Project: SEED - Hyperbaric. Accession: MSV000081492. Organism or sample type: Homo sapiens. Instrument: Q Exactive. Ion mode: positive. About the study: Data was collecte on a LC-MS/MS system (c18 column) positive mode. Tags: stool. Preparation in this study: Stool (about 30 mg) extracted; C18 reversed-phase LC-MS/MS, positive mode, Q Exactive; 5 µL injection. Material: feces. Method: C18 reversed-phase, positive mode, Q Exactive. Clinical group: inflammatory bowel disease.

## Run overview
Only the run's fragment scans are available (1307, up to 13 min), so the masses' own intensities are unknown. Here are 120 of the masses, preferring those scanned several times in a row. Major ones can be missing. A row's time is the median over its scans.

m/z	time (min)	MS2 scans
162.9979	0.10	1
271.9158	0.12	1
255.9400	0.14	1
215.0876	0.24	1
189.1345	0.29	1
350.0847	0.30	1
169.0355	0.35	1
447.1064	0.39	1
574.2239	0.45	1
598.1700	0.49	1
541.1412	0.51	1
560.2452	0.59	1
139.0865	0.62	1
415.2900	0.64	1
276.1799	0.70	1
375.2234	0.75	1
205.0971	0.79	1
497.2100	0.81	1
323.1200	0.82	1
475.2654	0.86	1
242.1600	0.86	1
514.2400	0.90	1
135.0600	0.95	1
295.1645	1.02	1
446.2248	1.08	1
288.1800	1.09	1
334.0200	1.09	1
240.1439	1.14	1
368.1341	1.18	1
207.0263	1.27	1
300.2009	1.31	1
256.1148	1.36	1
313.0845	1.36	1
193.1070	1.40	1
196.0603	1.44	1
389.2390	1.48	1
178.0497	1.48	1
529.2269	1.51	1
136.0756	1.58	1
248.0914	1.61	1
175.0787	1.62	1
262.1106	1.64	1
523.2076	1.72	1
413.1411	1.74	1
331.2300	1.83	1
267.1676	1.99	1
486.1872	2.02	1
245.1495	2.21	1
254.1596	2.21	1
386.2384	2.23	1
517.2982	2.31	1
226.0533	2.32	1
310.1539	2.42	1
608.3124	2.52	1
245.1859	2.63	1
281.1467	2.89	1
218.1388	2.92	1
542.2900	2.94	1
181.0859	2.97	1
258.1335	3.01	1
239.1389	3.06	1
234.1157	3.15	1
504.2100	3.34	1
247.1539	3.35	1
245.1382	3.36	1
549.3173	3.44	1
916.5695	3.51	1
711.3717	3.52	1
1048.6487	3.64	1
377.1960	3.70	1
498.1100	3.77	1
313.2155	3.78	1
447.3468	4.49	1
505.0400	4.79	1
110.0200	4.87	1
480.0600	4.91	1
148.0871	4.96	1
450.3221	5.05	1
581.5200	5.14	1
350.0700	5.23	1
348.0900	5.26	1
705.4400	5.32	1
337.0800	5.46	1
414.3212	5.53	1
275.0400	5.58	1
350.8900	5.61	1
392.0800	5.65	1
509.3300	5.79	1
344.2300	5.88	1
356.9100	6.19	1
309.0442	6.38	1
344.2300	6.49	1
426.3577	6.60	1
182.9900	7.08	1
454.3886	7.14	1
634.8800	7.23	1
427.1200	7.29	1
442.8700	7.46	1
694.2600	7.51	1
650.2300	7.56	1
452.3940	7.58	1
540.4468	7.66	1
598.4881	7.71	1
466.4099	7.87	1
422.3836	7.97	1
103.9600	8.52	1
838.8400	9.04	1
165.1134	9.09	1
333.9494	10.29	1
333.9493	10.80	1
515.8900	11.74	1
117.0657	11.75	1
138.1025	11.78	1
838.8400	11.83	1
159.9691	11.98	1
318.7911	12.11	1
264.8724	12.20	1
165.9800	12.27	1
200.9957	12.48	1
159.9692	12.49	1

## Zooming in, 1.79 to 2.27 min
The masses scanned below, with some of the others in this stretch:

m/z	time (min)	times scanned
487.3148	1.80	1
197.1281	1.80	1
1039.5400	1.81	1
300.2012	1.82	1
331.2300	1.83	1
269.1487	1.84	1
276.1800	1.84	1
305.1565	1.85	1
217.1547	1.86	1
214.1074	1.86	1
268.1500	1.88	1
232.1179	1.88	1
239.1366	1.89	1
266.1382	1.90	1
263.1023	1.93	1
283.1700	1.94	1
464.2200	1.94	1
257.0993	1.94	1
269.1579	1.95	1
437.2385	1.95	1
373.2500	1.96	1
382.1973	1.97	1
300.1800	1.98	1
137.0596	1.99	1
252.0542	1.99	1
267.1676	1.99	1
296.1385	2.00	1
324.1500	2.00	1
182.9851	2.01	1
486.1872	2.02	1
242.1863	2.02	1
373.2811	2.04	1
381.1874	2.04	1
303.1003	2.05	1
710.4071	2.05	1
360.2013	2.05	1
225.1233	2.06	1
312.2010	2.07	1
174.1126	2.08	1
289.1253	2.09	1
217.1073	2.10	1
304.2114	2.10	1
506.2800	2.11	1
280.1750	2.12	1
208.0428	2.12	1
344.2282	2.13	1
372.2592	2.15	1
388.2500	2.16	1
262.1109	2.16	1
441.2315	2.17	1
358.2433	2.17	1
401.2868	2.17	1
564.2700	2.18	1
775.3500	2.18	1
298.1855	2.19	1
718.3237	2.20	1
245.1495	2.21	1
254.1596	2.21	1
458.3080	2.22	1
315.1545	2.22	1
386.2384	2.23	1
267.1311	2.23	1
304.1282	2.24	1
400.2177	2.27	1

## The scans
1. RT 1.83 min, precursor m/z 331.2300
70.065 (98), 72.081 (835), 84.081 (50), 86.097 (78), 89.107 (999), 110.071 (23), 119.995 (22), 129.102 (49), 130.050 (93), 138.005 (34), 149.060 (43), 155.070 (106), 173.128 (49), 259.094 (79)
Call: Fragments with one fitting formula: 130.050 C5H8NO3+, 89.107 C4H13N2+, 86.097 C5H12N+, 72.081 C4H10N+, 70.065 C4H8N+.

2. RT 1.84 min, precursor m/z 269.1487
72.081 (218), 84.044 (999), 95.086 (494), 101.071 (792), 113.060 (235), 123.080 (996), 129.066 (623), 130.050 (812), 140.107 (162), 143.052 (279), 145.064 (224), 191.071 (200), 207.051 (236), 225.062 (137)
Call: Ion C13H21N2O4+, likely [M+H]+ of C13H20N2O4; structure open. (p = 0.89). Likely class: Carboxylic acids and derivatives.
Peak assignments:
  72.081: C4H10N+
  84.044: C4H6NO+
  95.086: C7H11+
  101.071: C4H9N2O+
  113.060: C6H9O2+
  123.080: C8H11O+
  129.066: C5H9N2O2+
  130.050: C5H8NO3+
  140.107: C8H14NO+
  145.064: C10H9O+
  191.071: C11H11O3+

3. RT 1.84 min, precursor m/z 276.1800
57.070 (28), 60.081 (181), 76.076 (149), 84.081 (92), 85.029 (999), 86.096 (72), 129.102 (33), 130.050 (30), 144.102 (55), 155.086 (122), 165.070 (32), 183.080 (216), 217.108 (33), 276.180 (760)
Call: CAR 6:0;O, C13H25NO5, [M+H]+; acylcarnitine by its class-specific fragments.
Peak assignments:
  60.081: C3H10N+
  76.076: C3H10NO+
  84.081: C5H10N+
  85.029: C4H5O2+
  86.096: C5H12N+
  144.102: C7H14NO2+
  276.180: precursor

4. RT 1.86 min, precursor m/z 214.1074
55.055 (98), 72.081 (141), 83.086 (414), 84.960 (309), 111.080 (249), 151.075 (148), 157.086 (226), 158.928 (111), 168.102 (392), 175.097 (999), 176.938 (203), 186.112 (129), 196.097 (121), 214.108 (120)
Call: Ion formula C10H16NO4+; adduct and structure open. (p = 0.98).
Peak assignments:
  55.055: C4H7+
  72.081: C4H10N+
  83.086: C6H11+
  111.080: C7H11O+
  151.075: C9H11O2+ (CH5NO2 lost)
  157.086: C8H13O3+ (C2H3NO lost)
  168.102: C9H14NO2+ (CH2O2 lost)
  175.097: C8H15O4+ (C2HN lost)
  186.112: C9H16NO3+ (CO lost)
  196.097: C10H14NO3+ (H2O lost)
  214.108: precursor

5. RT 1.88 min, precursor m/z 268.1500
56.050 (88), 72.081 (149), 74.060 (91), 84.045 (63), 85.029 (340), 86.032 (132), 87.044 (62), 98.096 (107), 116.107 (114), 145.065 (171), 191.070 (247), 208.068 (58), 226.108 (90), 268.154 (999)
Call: Fragments with one fitting formula: 116.107 C6H14NO+, 98.096 C6H12N+, 87.044 C4H7O2+, 74.060 C3H8NO+, 72.081 C4H10N+, 56.050 C3H6N+.

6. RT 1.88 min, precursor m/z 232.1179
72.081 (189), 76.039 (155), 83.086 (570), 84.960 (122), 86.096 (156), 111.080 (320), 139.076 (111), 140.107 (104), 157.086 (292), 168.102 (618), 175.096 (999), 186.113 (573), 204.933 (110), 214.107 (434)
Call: C10H17NO5, seen as [M+H]+. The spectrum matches Suberyl glycine, O=C(O)CCCCCCC(O)=NCC(=O)O (MSI level 2). (Carboxylic acids and derivatives).
Peak assignments:
  76.039: C2H6NO2+
  83.086: C6H11+
  111.080: C7H11O+
  139.076: C8H11O2+ (C2H7NO3 lost)
  140.107: C8H14NO+ (C2H4O4 lost)
  157.086: C8H13O3+ (C2H5NO2 lost)
  168.102: C9H14NO2+ (CH2O2 + H2O lost)
  175.096: C8H15O4+ (C2H3NO lost)
  186.113: C9H16NO3+ (CH2O2 lost)
  214.107: C10H16NO4+ (H2O lost)

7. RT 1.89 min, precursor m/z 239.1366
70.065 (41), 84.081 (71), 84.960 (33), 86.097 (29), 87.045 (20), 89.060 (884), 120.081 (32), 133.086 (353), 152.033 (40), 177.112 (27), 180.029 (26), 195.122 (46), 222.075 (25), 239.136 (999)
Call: Ion C10H20N2NaO3+, likely [M+Na]+ of C10H20N2O3; structure open. (p = 0.92). Likely class: Carboxylic acids and derivatives. This ion alone may not settle the call.
Peak assignments:
  70.065: C4H8N+
  84.081: C5H10N+
  89.060: C4H9O2+
  133.086: C6H13O3+
  239.136: precursor

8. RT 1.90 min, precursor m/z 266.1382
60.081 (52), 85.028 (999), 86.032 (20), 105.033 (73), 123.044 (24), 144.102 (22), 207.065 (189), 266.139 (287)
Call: Putatively Benzoyl-carnitine (C14H20NO4, [M]+): C[N+](C)(C)CC(CC(=O)O)OC(=O)c1ccccc1. Class: Benzene and substituted derivatives.
Peak assignments:
  60.081: C3H10N+ protonated trimethylamine
  85.028: C4H5O2+ acylcarnitine marker
  105.033: C7H5O+ benzoyl
  123.044: C7H7O2+ (piece *OC(=O)c1ccccc1)
  144.102: C7H14NO2+
  207.065: C11H11O4+ (piece *CC(CC(=O)O)OC(=O)c1ccccc1)
  266.139: precursor

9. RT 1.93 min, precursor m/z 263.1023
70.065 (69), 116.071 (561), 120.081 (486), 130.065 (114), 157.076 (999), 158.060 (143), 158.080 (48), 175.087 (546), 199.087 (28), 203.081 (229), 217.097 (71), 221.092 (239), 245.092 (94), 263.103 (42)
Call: Ion formula C13H15N2O4+; adduct and structure open. (p = 0.92).
Structure candidates for C13H14N2O4 [M+H]+, most likely first:
  CC(=O)N1C(C(=O)O)CC2(O)c3ccccc3NC12, p=0.16
  other, p=0.84
Peak assignments:
  70.065: C4H8N+
  116.071: C5H10NO2+
  120.081: C8H10N+
  130.065: C9H8N+
  157.076: C10H9N2+
  158.060: C10H8NO+
  175.087: C10H11N2O+ (C3H4O3 lost)
  203.081: C11H11N2O2+ (C2H4O2 lost)
  217.097: C12H13N2O2+ (CH2O2 lost)
  221.092: C11H13N2O3+ (C2H2O lost)
  245.092: C13H13N2O3+ (H2O lost)
  263.103: precursor

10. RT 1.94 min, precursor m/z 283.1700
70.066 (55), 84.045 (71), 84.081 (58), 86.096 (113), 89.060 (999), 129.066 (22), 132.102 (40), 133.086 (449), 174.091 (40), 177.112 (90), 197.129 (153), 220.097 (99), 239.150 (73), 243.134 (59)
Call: Fragments with one fitting formula: 133.086 C6H13O3+, 89.060 C4H9O2+, 86.096 C5H12N+, 84.081 C5H10N+, 70.066 C4H8N+.

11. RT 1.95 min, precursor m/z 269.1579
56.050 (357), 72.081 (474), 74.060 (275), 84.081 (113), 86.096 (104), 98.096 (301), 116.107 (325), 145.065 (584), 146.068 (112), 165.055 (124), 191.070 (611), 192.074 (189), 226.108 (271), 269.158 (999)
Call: Fragments with one fitting formula: 116.107 C6H14NO+, 98.096 C6H12N+, 86.096 C5H12N+, 84.081 C5H10N+, 74.060 C3H8NO+, 72.081 C4H10N+, 56.050 C3H6N+.

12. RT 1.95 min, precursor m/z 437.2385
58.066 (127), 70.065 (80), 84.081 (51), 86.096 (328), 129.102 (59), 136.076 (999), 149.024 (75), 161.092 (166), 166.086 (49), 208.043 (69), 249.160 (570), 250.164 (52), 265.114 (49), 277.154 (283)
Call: Ion C21H33N4O6+, likely [M+H]+ of C21H32N4O6; structure open. (p = 0.97). Likely class: Polypeptides.
Structure candidates for C21H32N4O6 [M+H]+, most likely first:
  CC(C)CC(NC(=O)C(N)Cc1ccc(O)cc1)C(=O)NC(C)C(=O)NC(C)C(=O)O (in silico), p=0.11
  CCC(C)C(NC(=O)C(N)Cc1ccc(O)cc1)C(=O)NC(C)C(=O)NC(C)C(=O)O (in silico), p=0.06
  other, p=0.83
Peak assignments:
  58.066: C3H8N+
  70.065: C4H8N+
  84.081: C5H10N+
  86.096: C5H12N+
  129.102: C6H13N2O+
  136.076: C8H10NO+
  149.024: C8H5O3+
  161.092: C6H13N2O3+
  166.086: C9H12NO2+
  249.160: C14H21N2O2+
  265.114: C8H17N4O6+
  277.154: C15H21N2O3+

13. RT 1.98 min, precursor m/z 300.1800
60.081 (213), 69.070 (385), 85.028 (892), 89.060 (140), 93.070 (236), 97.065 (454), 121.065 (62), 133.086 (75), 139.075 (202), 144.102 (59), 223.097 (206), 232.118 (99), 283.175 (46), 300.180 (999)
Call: Fragments are those of a acylcarnitine. Mass fits CAR 8:2;O, C15H25NO5, as [M+H]+.
Peak assignments:
  60.081: C3H10N+
  69.070: C5H9+
  85.028: C4H5O2+
  89.060: C4H9O2+
  93.070: C7H9+
  97.065: C6H9O+
  121.065: C8H9O+
  133.086: C6H13O3+
  139.075: C8H11O2+
  144.102: C7H14NO2+
  223.097: C12H15O4+
  232.118: C10H18NO5+ (C5H8 lost)
  300.180: precursor

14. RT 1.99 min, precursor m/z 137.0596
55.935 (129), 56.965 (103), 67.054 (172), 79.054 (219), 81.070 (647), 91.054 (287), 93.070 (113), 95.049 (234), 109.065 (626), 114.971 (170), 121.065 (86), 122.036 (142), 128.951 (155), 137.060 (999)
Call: Ion formula C8H9O2+; adduct and structure open. (p = 1.00).
Peak assignments:
  67.054: C5H7+ (C3H2O2 lost)
  79.054: C6H7+ (C2H2O2 lost)
  81.070: C6H9+ (C2O2 lost)
  91.054: C7H7+ (CH2O2 lost)
  93.070: C7H9+ (CO2 lost)
  95.049: C6H7O+ (C2H2O lost)
  109.065: C7H9O+ (CO lost)
  122.036: C7H6O2+•
  137.060: precursor

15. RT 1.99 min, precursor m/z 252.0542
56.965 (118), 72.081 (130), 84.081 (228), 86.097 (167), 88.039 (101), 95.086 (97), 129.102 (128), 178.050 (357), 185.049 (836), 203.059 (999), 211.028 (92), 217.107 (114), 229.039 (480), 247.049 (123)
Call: Fragments with one fitting formula: 95.086 C7H11+, 88.039 C3H6NO2+, 86.097 C5H12N+, 84.081 C5H10N+, 72.081 C4H10N+.

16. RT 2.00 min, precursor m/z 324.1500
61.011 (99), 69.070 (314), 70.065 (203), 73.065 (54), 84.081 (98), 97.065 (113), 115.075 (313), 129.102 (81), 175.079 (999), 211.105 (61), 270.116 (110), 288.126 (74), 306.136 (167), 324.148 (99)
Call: Fragments with one fitting formula: 129.102 C6H13N2O+, 115.075 C6H11O2+, 97.065 C6H9O+, 84.081 C5H10N+, 73.065 C4H9O+, 70.065 C4H8N+, 69.070 C5H9+.

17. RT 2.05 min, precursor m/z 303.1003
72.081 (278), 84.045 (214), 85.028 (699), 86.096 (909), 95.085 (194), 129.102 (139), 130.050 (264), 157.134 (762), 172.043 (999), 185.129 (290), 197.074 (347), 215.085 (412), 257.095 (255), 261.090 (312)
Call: Ion C12H19N2O5S+, likely [M+H]+ of C12H18N2O5S; structure open. (p = 0.84). Likely class: Carboxylic acids and derivatives.
Peak assignments:
  72.081: C4H10N+
  84.045: C4H6NO+
  85.028: C4H5O2+
  86.096: C5H12N+
  95.085: C7H11+
  129.102: C6H13N2O+
  130.050: C5H8NO3+
  157.134: C8H17N2O+
  172.043: C7H10NO2S+
  185.129: C9H17N2O2+
  197.074: C9H13N2OS+
  215.085: C9H15N2O2S+ (C3H4O3 lost)
  257.095: C11H17N2O3S+ (CH2O2 lost)
  261.090: C10H17N2O4S+ (C2H2O lost)

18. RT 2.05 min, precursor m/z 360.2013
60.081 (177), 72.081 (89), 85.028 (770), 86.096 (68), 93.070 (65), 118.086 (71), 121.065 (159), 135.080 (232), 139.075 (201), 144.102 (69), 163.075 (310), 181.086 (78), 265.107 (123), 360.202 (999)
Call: Tentatively the lipid CAR 10:2;O3 (C17H29NO7, [M+H]+). (p = 0.78).
Peak assignments:
  60.081: C3H10N+
  72.081: C4H10N+
  85.028: C4H5O2+
  86.096: C5H12N+
  93.070: C7H9+
  118.086: C5H12NO2+
  121.065: C8H9O+
  135.080: C9H11O+
  139.075: C8H11O2+
  144.102: C7H14NO2+
  163.075: C10H11O2+
  181.086: C10H13O3+
  265.107: C14H17O5+
  360.202: precursor

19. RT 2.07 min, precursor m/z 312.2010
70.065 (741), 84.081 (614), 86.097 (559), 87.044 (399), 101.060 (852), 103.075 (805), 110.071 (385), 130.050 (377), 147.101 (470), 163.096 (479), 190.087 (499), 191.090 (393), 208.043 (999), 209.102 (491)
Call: Best ion formula, uncertain: C13H30NO7+. The call may need more than this one scan. (p = 0.57).
Peak assignments:
  87.044: C4H7O2+
  101.060: C5H9O2+
  103.075: C5H11O2+
  147.101: C7H15O3+
  163.096: C7H15O4+
  209.102: C8H17O6+

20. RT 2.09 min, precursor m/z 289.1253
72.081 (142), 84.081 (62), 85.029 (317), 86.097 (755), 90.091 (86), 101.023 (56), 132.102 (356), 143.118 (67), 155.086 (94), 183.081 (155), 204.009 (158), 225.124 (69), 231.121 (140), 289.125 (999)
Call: Fragments with one fitting formula: 155.086 C12H11+, 132.102 C6H14NO2+, 90.091 C4H12NO+, 86.097 C5H12N+, 85.029 C4H5O2+, 84.081 C5H10N+, 72.081 C4H10N+.

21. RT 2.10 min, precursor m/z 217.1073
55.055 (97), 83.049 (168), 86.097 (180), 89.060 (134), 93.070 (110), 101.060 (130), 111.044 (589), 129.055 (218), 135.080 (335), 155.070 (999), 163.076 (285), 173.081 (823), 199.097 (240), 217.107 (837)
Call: The ion is best explained as C10H17O5+.
Peak assignments:
  55.055: C4H7+
  83.049: C5H7O+
  89.060: C4H9O2+
  93.070: C7H9+
  101.060: C5H9O2+
  111.044: C6H7O2+
  129.055: C6H9O3+ (C4H8O2 lost)
  135.080: C9H11O+
  155.070: C8H11O3+ (C2H6O2 lost)
  163.076: C10H11O2+ (3 H2O lost)
  173.081: C8H13O4+ (C2H4O lost)
  199.097: C10H15O4+ (H2O lost)
  217.107: precursor

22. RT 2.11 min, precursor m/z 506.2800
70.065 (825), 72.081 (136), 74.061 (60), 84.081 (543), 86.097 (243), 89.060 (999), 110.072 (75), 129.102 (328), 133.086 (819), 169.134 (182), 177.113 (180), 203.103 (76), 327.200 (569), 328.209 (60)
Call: Ion formula C20H44NO13+; adduct and structure open. (p = 0.97). Likely class: Organooxygen compounds.
Peak assignments:
  89.060: C4H9O2+
  133.086: C6H13O3+
  177.113: C8H17O4+
  327.200: C14H31O8+

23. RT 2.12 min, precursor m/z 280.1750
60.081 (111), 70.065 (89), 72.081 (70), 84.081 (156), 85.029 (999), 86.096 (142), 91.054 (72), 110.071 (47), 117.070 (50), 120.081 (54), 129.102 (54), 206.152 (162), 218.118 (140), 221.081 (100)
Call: Ranked ion formulas (unconfirmed): C12H26NO6+, score 0.56. Assuming C12H26NO6+: peaks explained: 117.070 C9H9+, 91.054 C7H7+, 85.029 C4H5O2+.

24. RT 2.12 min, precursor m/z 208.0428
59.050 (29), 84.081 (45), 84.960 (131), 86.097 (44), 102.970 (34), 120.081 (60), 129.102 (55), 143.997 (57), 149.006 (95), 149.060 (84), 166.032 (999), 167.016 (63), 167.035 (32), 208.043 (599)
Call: Ion C10H10NO2S+, likely [M+H]+ of C10H9NO2S; structure open. (p = 0.94).
Structure candidates for C10H9NO2S [M+H]+, most likely first:
  N-(3-hydroxy-1-benzothiophen-5-yl)acetamide, CC(=O)Nc1ccc2scc(O)c2c1, p=0.11
  other, p=0.89
Peak assignments:
  120.081: C8H10N+ (C2O2S lost)
  149.006: C8H5OS+ (C2H5NO lost)
  149.060: C9H9O2+ (CHNS lost)
  166.032: C8H8NOS+ (C2H2O lost)
  167.016: C8H7O2S+ (C2H3N lost)
  208.043: precursor

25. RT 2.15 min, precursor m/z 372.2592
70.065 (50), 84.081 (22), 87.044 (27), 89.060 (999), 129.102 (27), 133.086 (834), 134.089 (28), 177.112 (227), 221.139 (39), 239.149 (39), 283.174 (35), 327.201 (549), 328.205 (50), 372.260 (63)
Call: Ion C16H38NO8+, likely [M+NH4]+ of C16H34O8; structure open. (p = 0.95).
Structure candidates for C16H34O8 [M+NH4]+, most likely first:
  CCOCCOCCOCCOCCOCCOCCOCCO, p=0.20
  other, p=0.80
Peak assignments:
  89.060: C4H9O2+
  133.086: C6H13O3+
  177.112: C8H17O4+
  327.201: C14H31O8+ (C2H7N lost)
  372.260: precursor

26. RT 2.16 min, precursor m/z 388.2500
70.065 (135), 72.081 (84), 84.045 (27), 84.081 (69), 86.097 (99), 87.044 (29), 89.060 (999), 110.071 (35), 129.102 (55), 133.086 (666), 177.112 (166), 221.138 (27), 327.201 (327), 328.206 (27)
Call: Fragments with one fitting formula: 133.086 C6H13O3+, 129.102 C6H13N2O+, 89.060 C4H9O2+, 86.097 C5H12N+, 84.081 C5H10N+, 72.081 C4H10N+, 70.065 C4H8N+.

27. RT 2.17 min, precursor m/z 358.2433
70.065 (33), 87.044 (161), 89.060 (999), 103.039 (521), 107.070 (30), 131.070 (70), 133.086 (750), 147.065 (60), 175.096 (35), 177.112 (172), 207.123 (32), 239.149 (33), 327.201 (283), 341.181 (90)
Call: Best ion formula, uncertain: C15H36NO8+. (p = 0.61).
Peak assignments:
  87.044: C4H7O2+
  89.060: C4H9O2+
  103.039: C4H7O3+
  131.070: C6H11O3+
  133.086: C6H13O3+
  147.065: C6H11O4+
  177.112: C8H17O4+
  327.201: C14H31O8+ (CH5N lost)

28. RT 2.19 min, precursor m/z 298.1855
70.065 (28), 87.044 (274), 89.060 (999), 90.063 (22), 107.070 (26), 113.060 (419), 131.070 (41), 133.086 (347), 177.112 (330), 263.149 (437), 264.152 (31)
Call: Ion C12H28NO7+, likely [M+NH4]+ of C12H24O7; structure open. (p = 0.99). Likely class: Organooxygen compounds.
Structure candidates for C12H24O7 [M+NH4]+, most likely first:
  O=CCOCCOCCOCCOCCOCCO, p=0.15
  1,4,7,10,13,16-hexaoxacyclooctadecan-2-ol, OC1COCCOCCOCCOCCOCCO1, p=0.08
  1,4,7,10,13-pentaoxacycloheptadecane-15,16-diol, OC1COCCOCCOCCOCCOCC1O, p=0.07
  O=C(CCCO)OCCOCCOCCOCCO (in silico), p=0.06
  other, p=0.64
Peak assignments:
  87.044: C4H7O2+
  89.060: C4H9O2+
  113.060: C6H9O2+
  131.070: C6H11O3+
  133.086: C6H13O3+
  177.112: C8H17O4+
  263.149: C12H23O6+ (H2O + NH3 lost)

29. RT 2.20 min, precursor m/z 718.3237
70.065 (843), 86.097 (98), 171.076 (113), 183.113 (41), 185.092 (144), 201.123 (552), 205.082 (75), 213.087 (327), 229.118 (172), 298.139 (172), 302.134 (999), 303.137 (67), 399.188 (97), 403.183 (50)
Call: Ion C29H48N7O14+, likely [M+H]+ of C29H47N7O14; structure open. (p = 0.99). Likely class: Polypeptides.
Structure candidates for C29H47N7O14 [M+H]+, most likely first:
  CC(C)CC(NC(=O)C(N)CC(=O)O)C(=O)NC(CO)C(=O)NC(C(=O)N1CCCC1C(=O)NC(CC(=O)O)C(=O)NC(C)C(=O)O)C(C)O (in silico), p=0.14
  other, p=0.86
Peak assignments:
  70.065: C4H8N+
  86.097: C5H12N+
  171.076: C7H11N2O3+
  183.113: C9H15N2O2+
  185.092: C8H13N2O3+
  201.123: C9H17N2O3+
  205.082: C7H13N2O5+
  213.087: C9H13N2O4+
  229.118: C10H17N2O4+
  298.139: C13H20N3O5+
  302.134: C12H20N3O6+
  403.183: C16H27N4O8+

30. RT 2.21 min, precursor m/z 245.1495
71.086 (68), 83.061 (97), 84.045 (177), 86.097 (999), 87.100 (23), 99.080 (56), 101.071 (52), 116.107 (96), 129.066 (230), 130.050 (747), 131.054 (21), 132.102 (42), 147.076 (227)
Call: Ion formula C11H21N2O4+; adduct and structure open. (p = 1.00).
Peak assignments:
  71.086: C5H11+
  83.061: C4H7N2+
  84.045: C4H6NO+
  86.097: C5H12N+
  99.080: C6H11O+
  101.071: C4H9N2O+
  116.107: C6H14NO+
  129.066: C5H9N2O2+
  130.050: C5H8NO3+
  132.102: C6H14NO2+
  147.076: C5H11N2O3+ (C6H10O lost)

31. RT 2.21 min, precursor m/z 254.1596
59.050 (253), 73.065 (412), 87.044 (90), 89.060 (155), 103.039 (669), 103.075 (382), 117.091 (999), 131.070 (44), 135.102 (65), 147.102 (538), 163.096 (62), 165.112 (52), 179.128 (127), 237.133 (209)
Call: Ion formula C10H24NO6+; adduct and structure open. (p = 1.00).
Peak assignments:
  59.050: C3H7O+
  73.065: C4H9O+
  87.044: C4H7O2+
  89.060: C4H9O2+
  103.039: C4H7O3+
  103.075: C5H11O2+
  117.091: C6H13O2+
  131.070: C6H11O3+
  135.102: C6H15O3+
  147.102: C7H15O3+
  163.096: C7H15O4+ (C3H9NO2 lost)
  165.112: C7H17O4+ (C3H7NO2 lost)
  179.128: C8H19O4+ (C2H5NO2 lost)
  237.133: C10H21O6+ (NH3 lost)

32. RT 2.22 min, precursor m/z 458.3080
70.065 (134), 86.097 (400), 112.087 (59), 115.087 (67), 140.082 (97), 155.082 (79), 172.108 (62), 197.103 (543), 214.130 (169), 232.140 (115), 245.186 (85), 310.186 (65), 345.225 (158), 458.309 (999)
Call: Ion C20H40N7O5+, likely [M+H]+ of C20H39N7O5; structure open. (p = 0.85).
Peak assignments:
  70.065: C4H8N+
  86.097: C5H12N+
  112.087: C5H10N3+
  115.087: C5H11N2O+
  140.082: C6H10N3O+
  155.082: C7H11N2O2+
  172.108: C7H14N3O2+
  197.103: C8H13N4O2+
  214.130: C8H16N5O2+
  232.140: C8H18N5O3+
  245.186: C12H25N2O3+
  310.186: C14H24N5O3+
  345.225: C14H29N6O4+
  458.309: precursor

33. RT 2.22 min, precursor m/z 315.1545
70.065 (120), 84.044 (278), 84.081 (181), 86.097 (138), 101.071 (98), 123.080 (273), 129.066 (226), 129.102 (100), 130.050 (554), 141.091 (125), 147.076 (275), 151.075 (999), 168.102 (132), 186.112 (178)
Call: Ion C14H23N2O6+, likely [M+H]+ of C14H22N2O6; structure open. (p = 0.76).
Peak assignments:
  70.065: C4H8N+
  84.044: C4H6NO+
  84.081: C5H10N+
  86.097: C5H12N+
  101.071: C4H9N2O+
  123.080: C8H11O+
  129.066: C5H9N2O2+
  129.102: C6H13N2O+
  130.050: C5H8NO3+
  141.091: C8H13O2+
  147.076: C5H11N2O3+
  151.075: C9H11O2+
  168.102: C9H14NO2+
  186.112: C9H16NO3+

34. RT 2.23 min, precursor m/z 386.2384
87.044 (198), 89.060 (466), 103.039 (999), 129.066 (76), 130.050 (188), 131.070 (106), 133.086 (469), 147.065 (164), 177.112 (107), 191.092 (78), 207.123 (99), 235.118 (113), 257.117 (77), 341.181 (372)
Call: Ion C16H36NO9+, likely [M+NH4]+ of C16H32O9; structure open. (p = 0.95).
Structure candidates for C16H32O9 [M+NH4]+, most likely first:
  CCOC(=O)COCCOCCOCCOCCOCCOCCO, p=0.14
  other, p=0.86
Peak assignments:
  87.044: C4H7O2+
  89.060: C4H9O2+
  103.039: C4H7O3+
  131.070: C6H11O3+
  133.086: C6H13O3+
  147.065: C6H11O4+
  177.112: C8H17O4+
  191.092: C8H15O5+
  207.123: C9H19O5+
  341.181: C14H29O9+ (C2H7N lost)

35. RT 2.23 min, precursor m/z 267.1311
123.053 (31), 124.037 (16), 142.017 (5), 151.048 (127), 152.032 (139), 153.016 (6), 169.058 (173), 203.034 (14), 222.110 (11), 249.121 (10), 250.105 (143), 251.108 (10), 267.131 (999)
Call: Likely hexanoylglutamine, CCCCCC(=O)NC(CCC(N)=O)C(=O)O or a close isomer (C11H20N2O4, [M+Na]+). (p = 0.88). Likely class: Carboxylic acids and derivatives.
Structure candidates for C11H20N2O4 [M+Na]+, most likely first:
  hexanoylglutamine, CCCCCC(=O)NC(CCC(N)=O)C(=O)O, p=0.36
  isocaproylglutamine, CC(C)CCC(=O)NC(CCC(N)=O)C(=O)O, p=0.07
  other, p=0.57
Peak assignments:
  123.053: C4H8N2NaO+
  124.037: C4H7NNaO2+
  151.048: C5H8N2NaO2+
  152.032: C5H7NNaO3+
  169.058: C5H10N2NaO3+ (C6H10O lost)
  222.110: C10H17NNaO3+ (CH3NO lost)
  249.121: C11H18N2NaO3+ (H2O lost)
  250.105: C11H17NNaO4+ (NH3 lost)
  267.131: precursor

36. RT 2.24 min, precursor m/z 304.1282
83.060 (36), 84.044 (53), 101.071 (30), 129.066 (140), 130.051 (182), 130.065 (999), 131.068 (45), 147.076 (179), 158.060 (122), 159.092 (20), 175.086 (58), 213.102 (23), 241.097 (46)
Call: [M+H]+ of C15H17N3O4, probably indol-3-ylacetylglutamine, NC(=O)CCC(NC(=O)Cc1c[nH]c2ccccc12)C(=O)O. (p = 0.72). Likely class: Carboxylic acids and derivatives.
Structure candidates for C15H17N3O4 [M+H]+, most likely first:
  indol-3-ylacetylglutamine, NC(=O)CCC(NC(=O)Cc1c[nH]c2ccccc12)C(=O)O, p=0.72
  other, p=0.28
Peak assignments:
  84.044: C4H6NO+
  129.066: C5H9N2O2+
  130.051: C5H8NO3+ (piece *C(CCC(N)=O)C(=O)O)
  130.065: C9H8N+ indolylmethyl (quinolinium)
  147.076: C5H11N2O3+ (piece *NC(CCC(N)=O)C(=O)O)
  158.060: C10H8NO+ (piece *C(=O)Cc1c[nH]c2ccccc12)
  175.086: C10H11N2O+ (piece *NC(=O)Cc1c[nH]c2ccccc12)
  241.097: C14H13N2O2+ (CH5NO2 lost)

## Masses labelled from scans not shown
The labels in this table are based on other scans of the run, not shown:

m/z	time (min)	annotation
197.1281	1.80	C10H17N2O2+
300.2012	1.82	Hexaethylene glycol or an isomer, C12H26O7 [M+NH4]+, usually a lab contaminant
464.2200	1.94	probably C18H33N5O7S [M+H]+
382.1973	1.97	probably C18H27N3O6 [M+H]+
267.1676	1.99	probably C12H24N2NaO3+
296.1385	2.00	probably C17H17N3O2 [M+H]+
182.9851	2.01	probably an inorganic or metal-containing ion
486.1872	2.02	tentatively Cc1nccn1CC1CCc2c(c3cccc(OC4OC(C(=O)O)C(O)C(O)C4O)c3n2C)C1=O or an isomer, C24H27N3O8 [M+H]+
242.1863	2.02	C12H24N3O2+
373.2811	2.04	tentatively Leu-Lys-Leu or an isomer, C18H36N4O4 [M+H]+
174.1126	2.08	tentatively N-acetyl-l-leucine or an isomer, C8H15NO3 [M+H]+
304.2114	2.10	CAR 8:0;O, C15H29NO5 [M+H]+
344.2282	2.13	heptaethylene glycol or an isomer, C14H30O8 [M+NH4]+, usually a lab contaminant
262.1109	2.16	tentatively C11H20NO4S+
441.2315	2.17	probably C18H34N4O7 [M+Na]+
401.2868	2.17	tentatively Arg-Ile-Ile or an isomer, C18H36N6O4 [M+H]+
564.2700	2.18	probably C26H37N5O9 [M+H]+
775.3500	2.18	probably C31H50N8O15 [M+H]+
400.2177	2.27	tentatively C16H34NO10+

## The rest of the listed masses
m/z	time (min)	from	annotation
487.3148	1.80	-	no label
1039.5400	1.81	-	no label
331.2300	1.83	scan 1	no label
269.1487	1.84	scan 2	probably C13H20N2O4 [M+H]+
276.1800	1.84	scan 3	CAR 6:0;O, C13H25NO5 [M+H]+
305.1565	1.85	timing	probably [M+Na]+ of the molecule that gives 300.2012 (Hexaethylene glycol or an isomer), usually a lab contaminant
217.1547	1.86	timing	probably [M+H]+ of the molecule that gives 239.1366 (C10H20N2O3)
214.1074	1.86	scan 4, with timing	probably [M+H-H2O]+ of the molecule that gives 232.1179 (putatively Suberyl glycine)
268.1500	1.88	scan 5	no label
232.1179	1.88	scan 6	putatively Suberyl glycine, C10H17NO5 [M+H]+
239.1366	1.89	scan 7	probably C10H20N2O3 [M+Na]+
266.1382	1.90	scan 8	putatively Benzoyl-carnitine, C14H20NO4 [M]+
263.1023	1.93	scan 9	C13H15N2O4+
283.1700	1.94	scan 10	no label
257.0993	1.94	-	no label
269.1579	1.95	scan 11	no label
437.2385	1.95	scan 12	probably C21H32N4O6 [M+H]+
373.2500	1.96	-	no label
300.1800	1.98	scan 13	CAR 8:2;O, C15H25NO5 [M+H]+
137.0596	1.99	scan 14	C8H9O2+
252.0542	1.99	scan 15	no label
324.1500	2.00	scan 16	no label
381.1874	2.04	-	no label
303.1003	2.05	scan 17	probably C12H18N2O5S [M+H]+
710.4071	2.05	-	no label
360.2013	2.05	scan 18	tentatively CAR 10:2;O3, C17H29NO7 [M+H]+
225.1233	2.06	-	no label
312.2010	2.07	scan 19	tentatively C13H30NO7+
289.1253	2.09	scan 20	no label
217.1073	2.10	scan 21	C10H17O5+
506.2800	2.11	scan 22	C20H44NO13+
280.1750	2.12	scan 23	no label
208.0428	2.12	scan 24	probably C10H9NO2S [M+H]+
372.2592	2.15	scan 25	probably C16H34O8 [M+NH4]+, in a PEG-type series, so probably a contaminant
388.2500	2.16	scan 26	no label
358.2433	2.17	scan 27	tentatively C15H36NO8+
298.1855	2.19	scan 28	probably C12H24O7 [M+NH4]+, in a PEG-type series, so probably a contaminant
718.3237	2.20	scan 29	probably C29H47N7O14 [M+H]+
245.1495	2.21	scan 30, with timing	probably [M+H]+ of the molecule that gives 267.1311 (likely hexanoylglutamine or an isomer)
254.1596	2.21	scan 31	C10H24NO6+, in a PEG-type series, so probably a contaminant
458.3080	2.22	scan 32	probably C20H39N7O5 [M+H]+
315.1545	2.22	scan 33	probably C14H22N2O6 [M+H]+
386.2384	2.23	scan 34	probably C16H32O9 [M+NH4]+, in a PEG-type series, so probably a contaminant
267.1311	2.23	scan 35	likely hexanoylglutamine or an isomer, C11H20N2O4 [M+Na]+
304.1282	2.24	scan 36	likely indol-3-ylacetylglutamine, C15H17N3O4 [M+H]+

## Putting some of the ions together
- At 1.82 min, 2 masses probably come from one molecule, Hexaethylene glycol or an isomer (C12H26O7), usually a lab contaminant: 300.2012 [M+NH4]+ and 305.1565 [M+Na]+.
- At 1.88 min, 2 masses probably come from one molecule, putatively Suberyl glycine (C10H17NO5): 232.1179 [M+H]+ and 214.1074 [M+H-H2O]+.
- At 1.89 min, 2 masses probably come from one molecule, C10H20N2O3: 239.1366 [M+Na]+ and 217.1547 [M+H]+.
- At 2.23 min, 2 masses probably come from one molecule, likely hexanoylglutamine or an isomer (C11H20N2O4): 267.1311 [M+Na]+ and 245.1495 [M+H]+.